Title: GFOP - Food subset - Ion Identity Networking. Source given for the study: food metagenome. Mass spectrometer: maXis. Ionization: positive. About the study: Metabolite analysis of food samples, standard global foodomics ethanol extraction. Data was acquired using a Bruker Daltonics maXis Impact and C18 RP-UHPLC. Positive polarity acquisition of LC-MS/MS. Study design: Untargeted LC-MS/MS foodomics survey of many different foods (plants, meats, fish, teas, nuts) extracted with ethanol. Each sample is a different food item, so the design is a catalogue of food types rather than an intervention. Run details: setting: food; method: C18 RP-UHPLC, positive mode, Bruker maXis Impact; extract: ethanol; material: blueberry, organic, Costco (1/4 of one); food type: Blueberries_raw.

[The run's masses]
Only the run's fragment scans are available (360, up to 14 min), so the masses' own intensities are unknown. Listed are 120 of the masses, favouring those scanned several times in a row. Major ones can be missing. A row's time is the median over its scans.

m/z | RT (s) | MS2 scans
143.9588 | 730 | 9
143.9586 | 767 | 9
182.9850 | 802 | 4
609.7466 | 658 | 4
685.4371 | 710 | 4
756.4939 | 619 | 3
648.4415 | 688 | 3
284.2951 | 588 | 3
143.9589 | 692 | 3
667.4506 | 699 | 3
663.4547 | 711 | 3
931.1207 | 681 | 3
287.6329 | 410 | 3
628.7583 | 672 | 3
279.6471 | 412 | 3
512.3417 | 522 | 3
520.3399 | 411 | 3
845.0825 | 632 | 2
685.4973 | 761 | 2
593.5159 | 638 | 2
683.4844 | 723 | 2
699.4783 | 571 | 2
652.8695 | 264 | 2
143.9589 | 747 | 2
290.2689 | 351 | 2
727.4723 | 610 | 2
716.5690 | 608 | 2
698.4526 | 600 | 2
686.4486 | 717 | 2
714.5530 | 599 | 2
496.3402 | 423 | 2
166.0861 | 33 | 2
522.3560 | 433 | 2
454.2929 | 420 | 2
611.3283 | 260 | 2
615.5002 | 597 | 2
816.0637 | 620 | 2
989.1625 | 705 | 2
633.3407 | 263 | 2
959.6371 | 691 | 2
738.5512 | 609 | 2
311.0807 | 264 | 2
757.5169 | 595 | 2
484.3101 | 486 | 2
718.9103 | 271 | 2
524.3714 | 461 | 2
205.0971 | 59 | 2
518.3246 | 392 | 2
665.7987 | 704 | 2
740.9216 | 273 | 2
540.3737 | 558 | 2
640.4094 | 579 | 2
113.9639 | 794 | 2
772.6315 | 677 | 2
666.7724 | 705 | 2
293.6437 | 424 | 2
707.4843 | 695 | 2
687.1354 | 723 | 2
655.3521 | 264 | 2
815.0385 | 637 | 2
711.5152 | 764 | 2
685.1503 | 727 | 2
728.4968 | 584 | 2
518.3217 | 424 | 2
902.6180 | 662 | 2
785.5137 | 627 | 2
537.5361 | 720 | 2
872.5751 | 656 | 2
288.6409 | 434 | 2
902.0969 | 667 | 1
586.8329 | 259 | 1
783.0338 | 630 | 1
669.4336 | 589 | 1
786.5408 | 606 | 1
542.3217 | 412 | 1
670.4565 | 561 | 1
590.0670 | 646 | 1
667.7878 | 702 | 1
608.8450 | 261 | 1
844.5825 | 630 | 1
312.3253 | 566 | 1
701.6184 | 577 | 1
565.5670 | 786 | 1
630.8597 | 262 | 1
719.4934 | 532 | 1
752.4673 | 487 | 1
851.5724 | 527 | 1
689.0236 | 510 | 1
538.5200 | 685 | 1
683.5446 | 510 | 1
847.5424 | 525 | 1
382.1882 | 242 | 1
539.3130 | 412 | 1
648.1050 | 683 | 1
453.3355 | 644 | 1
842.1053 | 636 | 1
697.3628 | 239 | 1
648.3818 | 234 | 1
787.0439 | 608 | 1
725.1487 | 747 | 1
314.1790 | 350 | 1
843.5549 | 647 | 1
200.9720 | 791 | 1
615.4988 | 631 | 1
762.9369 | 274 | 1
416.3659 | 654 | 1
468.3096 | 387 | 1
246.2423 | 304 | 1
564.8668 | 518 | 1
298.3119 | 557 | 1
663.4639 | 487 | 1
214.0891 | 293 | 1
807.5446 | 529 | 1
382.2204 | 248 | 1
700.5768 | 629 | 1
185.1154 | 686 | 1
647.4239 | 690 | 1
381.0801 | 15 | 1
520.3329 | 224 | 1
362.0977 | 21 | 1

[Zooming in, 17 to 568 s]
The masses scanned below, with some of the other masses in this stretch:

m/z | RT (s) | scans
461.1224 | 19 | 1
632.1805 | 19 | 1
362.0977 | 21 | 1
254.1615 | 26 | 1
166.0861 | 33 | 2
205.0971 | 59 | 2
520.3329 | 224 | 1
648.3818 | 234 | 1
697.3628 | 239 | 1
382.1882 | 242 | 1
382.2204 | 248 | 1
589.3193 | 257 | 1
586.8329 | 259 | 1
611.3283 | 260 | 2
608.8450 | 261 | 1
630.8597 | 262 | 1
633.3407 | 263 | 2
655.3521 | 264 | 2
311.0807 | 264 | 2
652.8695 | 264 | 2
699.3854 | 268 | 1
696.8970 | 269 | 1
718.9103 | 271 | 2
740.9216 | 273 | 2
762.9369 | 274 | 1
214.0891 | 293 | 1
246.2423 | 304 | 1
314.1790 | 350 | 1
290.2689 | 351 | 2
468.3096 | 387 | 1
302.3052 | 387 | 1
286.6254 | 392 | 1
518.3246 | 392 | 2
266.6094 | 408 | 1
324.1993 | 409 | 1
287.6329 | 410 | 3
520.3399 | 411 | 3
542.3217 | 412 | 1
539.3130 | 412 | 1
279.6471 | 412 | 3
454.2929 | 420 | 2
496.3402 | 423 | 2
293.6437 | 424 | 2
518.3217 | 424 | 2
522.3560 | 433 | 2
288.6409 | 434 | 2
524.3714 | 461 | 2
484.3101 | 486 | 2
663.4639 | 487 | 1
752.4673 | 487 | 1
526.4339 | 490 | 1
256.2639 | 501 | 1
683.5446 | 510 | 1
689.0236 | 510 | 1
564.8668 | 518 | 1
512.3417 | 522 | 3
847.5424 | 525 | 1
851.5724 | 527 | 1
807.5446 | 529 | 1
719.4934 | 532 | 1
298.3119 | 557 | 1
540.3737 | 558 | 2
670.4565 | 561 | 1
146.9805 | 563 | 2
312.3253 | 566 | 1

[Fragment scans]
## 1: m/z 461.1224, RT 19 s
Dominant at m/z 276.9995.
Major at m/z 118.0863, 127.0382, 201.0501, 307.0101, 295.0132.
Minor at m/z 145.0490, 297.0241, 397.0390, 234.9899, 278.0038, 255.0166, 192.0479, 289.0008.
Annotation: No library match. No formula scored well.

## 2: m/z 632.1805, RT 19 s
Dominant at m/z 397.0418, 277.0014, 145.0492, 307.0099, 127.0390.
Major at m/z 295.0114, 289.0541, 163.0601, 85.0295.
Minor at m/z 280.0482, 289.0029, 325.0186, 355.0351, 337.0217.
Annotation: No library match. No formula scored well.

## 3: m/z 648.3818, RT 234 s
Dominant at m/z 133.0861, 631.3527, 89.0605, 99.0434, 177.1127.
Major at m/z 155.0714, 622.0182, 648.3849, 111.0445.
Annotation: Ion C28H58NO15+, likely [M+NH4]+ of C28H54O15; structure open.
Possible structures for C28H54O15 [M+NH4]+ (probability):
OCCOCCOCCOCCOCCOCCOC1COC2C(OCCOCCOCCOCCOCCO)COC12 (in silico) 0.08
O=C(O)CCCCC(=O)OCCOCCOCCOCCOCCOCCOCCOCCOCCOCCOCCO 0.05
other 0.87

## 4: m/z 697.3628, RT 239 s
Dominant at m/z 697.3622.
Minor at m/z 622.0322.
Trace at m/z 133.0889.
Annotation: The ion is C30H58NaO16+. Another ion of the same compound would help confirm this.

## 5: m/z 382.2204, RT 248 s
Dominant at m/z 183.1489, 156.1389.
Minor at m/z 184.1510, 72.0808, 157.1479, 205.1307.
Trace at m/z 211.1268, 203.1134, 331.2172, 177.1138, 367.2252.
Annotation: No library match. No formula scored well.

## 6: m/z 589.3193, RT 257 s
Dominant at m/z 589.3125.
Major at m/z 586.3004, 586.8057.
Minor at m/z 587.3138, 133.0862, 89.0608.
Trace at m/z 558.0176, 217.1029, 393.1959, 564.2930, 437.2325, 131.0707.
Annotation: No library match. No formula scored well.

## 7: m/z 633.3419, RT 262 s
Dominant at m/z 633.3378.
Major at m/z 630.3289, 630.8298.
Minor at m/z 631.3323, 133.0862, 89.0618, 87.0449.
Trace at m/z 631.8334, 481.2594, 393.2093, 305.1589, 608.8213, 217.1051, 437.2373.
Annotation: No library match. No formula scored well.

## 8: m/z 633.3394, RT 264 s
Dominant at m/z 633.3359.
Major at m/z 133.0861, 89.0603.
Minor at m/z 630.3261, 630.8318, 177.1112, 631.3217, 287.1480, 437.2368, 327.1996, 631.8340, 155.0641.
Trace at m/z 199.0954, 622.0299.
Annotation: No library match. No formula scored well.

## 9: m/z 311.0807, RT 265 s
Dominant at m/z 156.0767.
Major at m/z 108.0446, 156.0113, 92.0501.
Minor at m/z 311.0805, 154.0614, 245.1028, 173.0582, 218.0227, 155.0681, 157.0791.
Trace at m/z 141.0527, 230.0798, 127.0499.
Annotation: Likely Sulfadimethoxine, COc1cc(NS(=O)(=O)c2ccc(N)cc2)nc(OC)n1 (C12H14N4O4S, [M+H]+). Class: Benzene and substituted derivatives.
Possible structures for C12H14N4O4S [M+H]+ (probability):
Sulfadimethoxine, COc1cc(NS(=O)(=O)c2ccc(N)cc2)nc(OC)n1 0.79
sulphamoprine, COc1cc(OC)nc(NS(=O)(=O)c2ccc(N)cc2)n1 0.09
Sulfadoxine, COc1ncnc(NS(=O)(=O)c2ccc(N)cc2)c1OC 0.05
other 0.07

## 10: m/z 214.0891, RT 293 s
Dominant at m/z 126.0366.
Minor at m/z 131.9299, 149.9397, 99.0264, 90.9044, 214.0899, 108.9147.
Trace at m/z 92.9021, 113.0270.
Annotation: Best ion formula, uncertain: C10H16NO2S+.
Possible structures for C10H15NO2S [M+H]+ (probability):
2-(4-Methylthiazol-5-yl)ethyl butyrate, CCCC(=O)OCCc1scnc1C 0.46
2-(5-methyl-1,3-thiazol-4-yl)ethyl 2-methylpropanoate, Cc1scnc1CCOC(=O)C(C)C 0.04
other 0.50

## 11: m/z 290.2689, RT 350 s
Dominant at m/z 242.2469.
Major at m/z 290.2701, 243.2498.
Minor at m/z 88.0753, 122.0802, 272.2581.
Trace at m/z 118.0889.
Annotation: Best ion formula, uncertain: C16H36NO3+. The call may need more than this one scan.

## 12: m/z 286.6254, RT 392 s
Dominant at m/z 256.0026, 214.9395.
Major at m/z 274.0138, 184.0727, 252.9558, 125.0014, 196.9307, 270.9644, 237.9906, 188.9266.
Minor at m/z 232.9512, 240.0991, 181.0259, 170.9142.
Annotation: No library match. No formula scored well.

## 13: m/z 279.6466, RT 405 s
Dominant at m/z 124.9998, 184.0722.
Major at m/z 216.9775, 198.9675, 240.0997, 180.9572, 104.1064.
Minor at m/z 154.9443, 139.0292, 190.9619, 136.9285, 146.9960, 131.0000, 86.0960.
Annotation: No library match. No formula scored well.

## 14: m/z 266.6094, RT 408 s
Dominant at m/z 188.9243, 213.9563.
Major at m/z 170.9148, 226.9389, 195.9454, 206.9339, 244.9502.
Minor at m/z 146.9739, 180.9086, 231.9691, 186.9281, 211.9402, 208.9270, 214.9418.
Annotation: Likely inorganic or metal-containing ion.

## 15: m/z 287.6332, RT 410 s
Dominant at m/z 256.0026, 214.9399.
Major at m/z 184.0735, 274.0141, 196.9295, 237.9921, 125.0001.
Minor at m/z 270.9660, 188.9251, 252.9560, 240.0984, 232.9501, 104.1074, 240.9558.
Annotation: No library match. No formula scored well.

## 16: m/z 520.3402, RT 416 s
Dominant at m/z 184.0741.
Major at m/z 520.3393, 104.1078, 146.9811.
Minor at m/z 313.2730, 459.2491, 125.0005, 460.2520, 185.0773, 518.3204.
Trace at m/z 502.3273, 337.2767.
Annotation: Tentatively the lipid LPC 18:2 (C26H50NO7P, [M+H]+).

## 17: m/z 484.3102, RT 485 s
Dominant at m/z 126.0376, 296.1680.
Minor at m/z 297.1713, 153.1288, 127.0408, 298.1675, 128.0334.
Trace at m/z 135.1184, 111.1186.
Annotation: Ion C26H46NO5S+, likely [M+H]+ of C26H45NO5S; structure open.

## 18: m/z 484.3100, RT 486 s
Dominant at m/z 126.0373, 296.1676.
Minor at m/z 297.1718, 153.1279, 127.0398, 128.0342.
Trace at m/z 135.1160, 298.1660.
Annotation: Ion C26H46NO5S+, likely [M+H]+ of C26H45NO5S; structure open.

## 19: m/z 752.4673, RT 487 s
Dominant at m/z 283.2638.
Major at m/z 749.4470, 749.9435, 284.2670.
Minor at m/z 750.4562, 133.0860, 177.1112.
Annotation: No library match. Ranked ion formulas (unconfirmed): C51H62NO4+ 0.27.

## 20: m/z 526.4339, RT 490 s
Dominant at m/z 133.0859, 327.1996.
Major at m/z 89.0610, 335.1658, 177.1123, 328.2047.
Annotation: The ion is C27H60NO8+. This scan alone may not settle the call.

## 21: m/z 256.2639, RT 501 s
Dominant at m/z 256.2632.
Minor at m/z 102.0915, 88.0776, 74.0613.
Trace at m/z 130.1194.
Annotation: [M+H]+ of C16H33NO; a weak lead is Palmitamide, CCCCCCCCCCCCCCCC(N)=O or something close to it.

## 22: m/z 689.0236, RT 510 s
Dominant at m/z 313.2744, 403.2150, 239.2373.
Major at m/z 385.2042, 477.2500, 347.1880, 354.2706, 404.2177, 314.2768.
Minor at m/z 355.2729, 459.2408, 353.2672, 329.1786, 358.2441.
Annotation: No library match. No formula scored well.

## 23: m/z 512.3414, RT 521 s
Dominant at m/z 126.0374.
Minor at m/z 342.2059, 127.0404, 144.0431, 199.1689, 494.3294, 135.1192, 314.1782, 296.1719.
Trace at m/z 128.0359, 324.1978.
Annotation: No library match. Ranked ion formulas (unconfirmed): C28H50NO5S+ 0.27.

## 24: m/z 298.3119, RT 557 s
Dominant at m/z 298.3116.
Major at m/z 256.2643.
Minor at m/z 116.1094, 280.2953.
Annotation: Ion C19H40NO+, likely [M+H]+ of C19H39NO; structure open. This scan alone may not settle the call.

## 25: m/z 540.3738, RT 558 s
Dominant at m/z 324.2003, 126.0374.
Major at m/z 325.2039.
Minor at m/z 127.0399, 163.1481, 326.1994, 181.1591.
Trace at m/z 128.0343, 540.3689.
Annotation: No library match. Ranked ion formulas (unconfirmed): C30H54NO5S+ 0.19.

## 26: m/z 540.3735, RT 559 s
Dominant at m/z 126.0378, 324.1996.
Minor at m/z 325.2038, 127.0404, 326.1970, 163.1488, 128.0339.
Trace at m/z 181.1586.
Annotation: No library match. No formula scored well.

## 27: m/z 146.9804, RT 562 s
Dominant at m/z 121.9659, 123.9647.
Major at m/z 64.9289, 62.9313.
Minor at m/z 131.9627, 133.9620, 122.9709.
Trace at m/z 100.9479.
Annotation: Likely inorganic or metal-containing ion.

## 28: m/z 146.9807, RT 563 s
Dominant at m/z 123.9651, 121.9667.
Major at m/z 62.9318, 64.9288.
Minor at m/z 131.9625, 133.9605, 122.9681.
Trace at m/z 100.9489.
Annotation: Likely inorganic or metal-containing ion.

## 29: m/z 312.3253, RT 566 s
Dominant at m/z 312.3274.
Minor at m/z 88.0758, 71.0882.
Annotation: The ion is C20H42NO+.
Possible structures for C20H41NO [M+H]+ (probability):
4-hexadecylmorpholine, CCCCCCCCCCCCCCCCN1CCOCC1 0.11
N-hexadecyl-2-methylpropanamide, CCCCCCCCCCCCCCCCNC(=O)C(C)C 0.03
other 0.86

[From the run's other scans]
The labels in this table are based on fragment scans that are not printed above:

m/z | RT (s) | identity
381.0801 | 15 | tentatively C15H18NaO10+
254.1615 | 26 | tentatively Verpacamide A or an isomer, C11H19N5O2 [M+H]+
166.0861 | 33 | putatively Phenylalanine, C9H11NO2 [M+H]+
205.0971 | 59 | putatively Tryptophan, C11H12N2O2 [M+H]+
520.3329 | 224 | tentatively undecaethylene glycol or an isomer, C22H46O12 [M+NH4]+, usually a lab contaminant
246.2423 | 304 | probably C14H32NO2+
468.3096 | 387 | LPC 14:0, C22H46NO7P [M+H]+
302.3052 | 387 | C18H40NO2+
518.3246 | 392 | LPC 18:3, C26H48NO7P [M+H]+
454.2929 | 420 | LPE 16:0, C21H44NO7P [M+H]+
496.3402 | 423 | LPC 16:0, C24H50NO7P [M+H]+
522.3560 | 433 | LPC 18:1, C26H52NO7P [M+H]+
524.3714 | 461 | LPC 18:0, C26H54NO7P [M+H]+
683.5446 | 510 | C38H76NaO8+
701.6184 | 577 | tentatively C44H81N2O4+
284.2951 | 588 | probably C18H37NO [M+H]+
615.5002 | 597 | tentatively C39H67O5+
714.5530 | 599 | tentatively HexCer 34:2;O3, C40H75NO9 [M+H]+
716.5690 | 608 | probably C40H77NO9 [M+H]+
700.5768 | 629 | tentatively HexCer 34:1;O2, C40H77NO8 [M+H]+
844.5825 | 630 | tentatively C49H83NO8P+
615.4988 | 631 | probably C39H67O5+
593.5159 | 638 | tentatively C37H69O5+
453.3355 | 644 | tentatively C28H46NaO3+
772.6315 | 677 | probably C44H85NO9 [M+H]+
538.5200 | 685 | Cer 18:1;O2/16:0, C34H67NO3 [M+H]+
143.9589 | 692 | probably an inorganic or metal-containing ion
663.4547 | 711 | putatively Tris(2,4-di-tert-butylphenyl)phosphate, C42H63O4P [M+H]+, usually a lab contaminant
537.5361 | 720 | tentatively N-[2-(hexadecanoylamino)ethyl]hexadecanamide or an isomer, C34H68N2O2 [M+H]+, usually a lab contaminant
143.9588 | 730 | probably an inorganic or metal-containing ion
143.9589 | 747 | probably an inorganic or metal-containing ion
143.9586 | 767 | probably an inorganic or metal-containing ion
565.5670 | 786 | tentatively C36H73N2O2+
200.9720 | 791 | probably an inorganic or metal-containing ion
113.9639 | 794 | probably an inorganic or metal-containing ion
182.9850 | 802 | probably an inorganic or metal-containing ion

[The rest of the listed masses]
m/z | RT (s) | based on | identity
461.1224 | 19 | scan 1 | unknown
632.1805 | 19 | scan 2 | unknown
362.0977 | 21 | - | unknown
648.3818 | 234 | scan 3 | probably C28H54O15 [M+NH4]+
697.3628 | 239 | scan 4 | probably C30H58NaO16+
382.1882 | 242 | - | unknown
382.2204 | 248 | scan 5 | unknown
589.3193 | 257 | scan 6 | unknown
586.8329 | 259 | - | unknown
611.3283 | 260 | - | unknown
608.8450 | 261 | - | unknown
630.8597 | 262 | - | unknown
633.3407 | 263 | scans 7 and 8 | unknown
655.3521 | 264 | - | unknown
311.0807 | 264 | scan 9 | likely Sulfadimethoxine, C12H14N4O4S [M+H]+, often an added standard
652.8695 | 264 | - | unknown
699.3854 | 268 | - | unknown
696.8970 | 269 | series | likely a PEG-type polymer or detergent, one of a series 44.026 Da apart in neutral mass
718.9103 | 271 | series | likely a PEG-type polymer or detergent, one of a series 44.026 Da apart in neutral mass
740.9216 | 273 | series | likely a PEG-type polymer or detergent, one of a series 44.026 Da apart in neutral mass
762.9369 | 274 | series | likely a PEG-type polymer or detergent, one of a series 44.026 Da apart in neutral mass
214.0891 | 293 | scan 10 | tentatively C10H16NO2S+
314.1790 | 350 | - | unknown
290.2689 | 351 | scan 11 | tentatively C16H36NO3+
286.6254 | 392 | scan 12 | unknown
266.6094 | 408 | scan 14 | probably an inorganic or metal-containing ion
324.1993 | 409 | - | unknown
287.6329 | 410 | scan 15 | unknown
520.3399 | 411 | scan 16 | tentatively LPC 18:2, C26H50NO7P [M+H]+
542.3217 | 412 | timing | probably [M+Na]+ of the molecule that gives 520.3399 (tentatively LPC 18:2)
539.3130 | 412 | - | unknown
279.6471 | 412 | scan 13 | unknown
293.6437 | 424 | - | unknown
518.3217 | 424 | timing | probably [M+Na]+ of the molecule that gives 496.3402 (LPC 16:0)
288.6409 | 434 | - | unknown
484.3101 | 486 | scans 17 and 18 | probably C26H45NO5S [M+H]+
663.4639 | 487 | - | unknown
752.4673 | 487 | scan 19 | unknown
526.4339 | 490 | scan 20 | probably C27H60NO8+
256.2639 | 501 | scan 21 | tentatively Palmitamide or an isomer, C16H33NO [M+H]+, usually a lab contaminant
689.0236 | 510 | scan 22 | unknown
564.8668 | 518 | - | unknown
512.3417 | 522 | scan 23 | unknown
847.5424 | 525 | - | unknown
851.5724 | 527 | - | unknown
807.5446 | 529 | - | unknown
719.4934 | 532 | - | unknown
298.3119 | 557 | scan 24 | probably C19H39NO [M+H]+
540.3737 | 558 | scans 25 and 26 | unknown
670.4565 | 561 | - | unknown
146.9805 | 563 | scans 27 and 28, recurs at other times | probably an inorganic or metal-containing ion (perhaps background, or a peak's tail)
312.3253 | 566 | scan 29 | C20H42NO+
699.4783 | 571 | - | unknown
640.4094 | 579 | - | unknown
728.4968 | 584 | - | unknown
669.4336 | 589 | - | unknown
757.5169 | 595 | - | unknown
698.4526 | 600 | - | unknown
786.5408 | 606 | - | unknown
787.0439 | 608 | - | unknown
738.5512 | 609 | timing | probably [M+Na]+ of the molecule that gives 716.5690 (C40H77NO9)
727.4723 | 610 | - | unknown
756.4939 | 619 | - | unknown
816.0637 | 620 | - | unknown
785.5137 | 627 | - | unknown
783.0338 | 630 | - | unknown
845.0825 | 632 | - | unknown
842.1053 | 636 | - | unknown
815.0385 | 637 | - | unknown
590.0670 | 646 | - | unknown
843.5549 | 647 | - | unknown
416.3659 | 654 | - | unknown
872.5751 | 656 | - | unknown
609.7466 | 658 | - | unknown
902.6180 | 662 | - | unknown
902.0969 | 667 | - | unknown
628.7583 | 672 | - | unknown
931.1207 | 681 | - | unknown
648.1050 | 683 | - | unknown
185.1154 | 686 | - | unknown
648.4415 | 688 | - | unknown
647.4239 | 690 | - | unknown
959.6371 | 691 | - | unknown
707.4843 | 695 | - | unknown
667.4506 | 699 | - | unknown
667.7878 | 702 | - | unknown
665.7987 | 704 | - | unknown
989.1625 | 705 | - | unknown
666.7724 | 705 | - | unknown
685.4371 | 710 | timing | probably [M+Na]+ of the molecule that gives 663.4547 (putatively Tris(2,4-di-tert-butylphenyl)phosphate), usually a lab contaminant
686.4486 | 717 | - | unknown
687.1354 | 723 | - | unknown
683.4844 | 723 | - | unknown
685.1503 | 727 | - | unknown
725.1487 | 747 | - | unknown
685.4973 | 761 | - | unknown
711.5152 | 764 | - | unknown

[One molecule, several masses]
- At 411 s, 2 masses probably come from one molecule, tentatively LPC 18:2 (C26H50NO7P): 520.3399 [M+H]+ and 542.3217 [M+Na]+.
- At 423 s, 2 masses probably come from one molecule, LPC 16:0 (C24H50NO7P): 496.3402 [M+H]+ and 518.3217 [M+Na]+.
- At 608 s, 2 masses probably come from one molecule, C40H77NO9: 716.5690 [M+H]+ and 738.5512 [M+Na]+.
- At 711 s, 2 masses probably come from one molecule, putatively Tris(2,4-di-tert-butylphenyl)phosphate (C42H63O4P), usually a lab contaminant: 663.4547 [M+H]+ and 685.4371 [M+Na]+.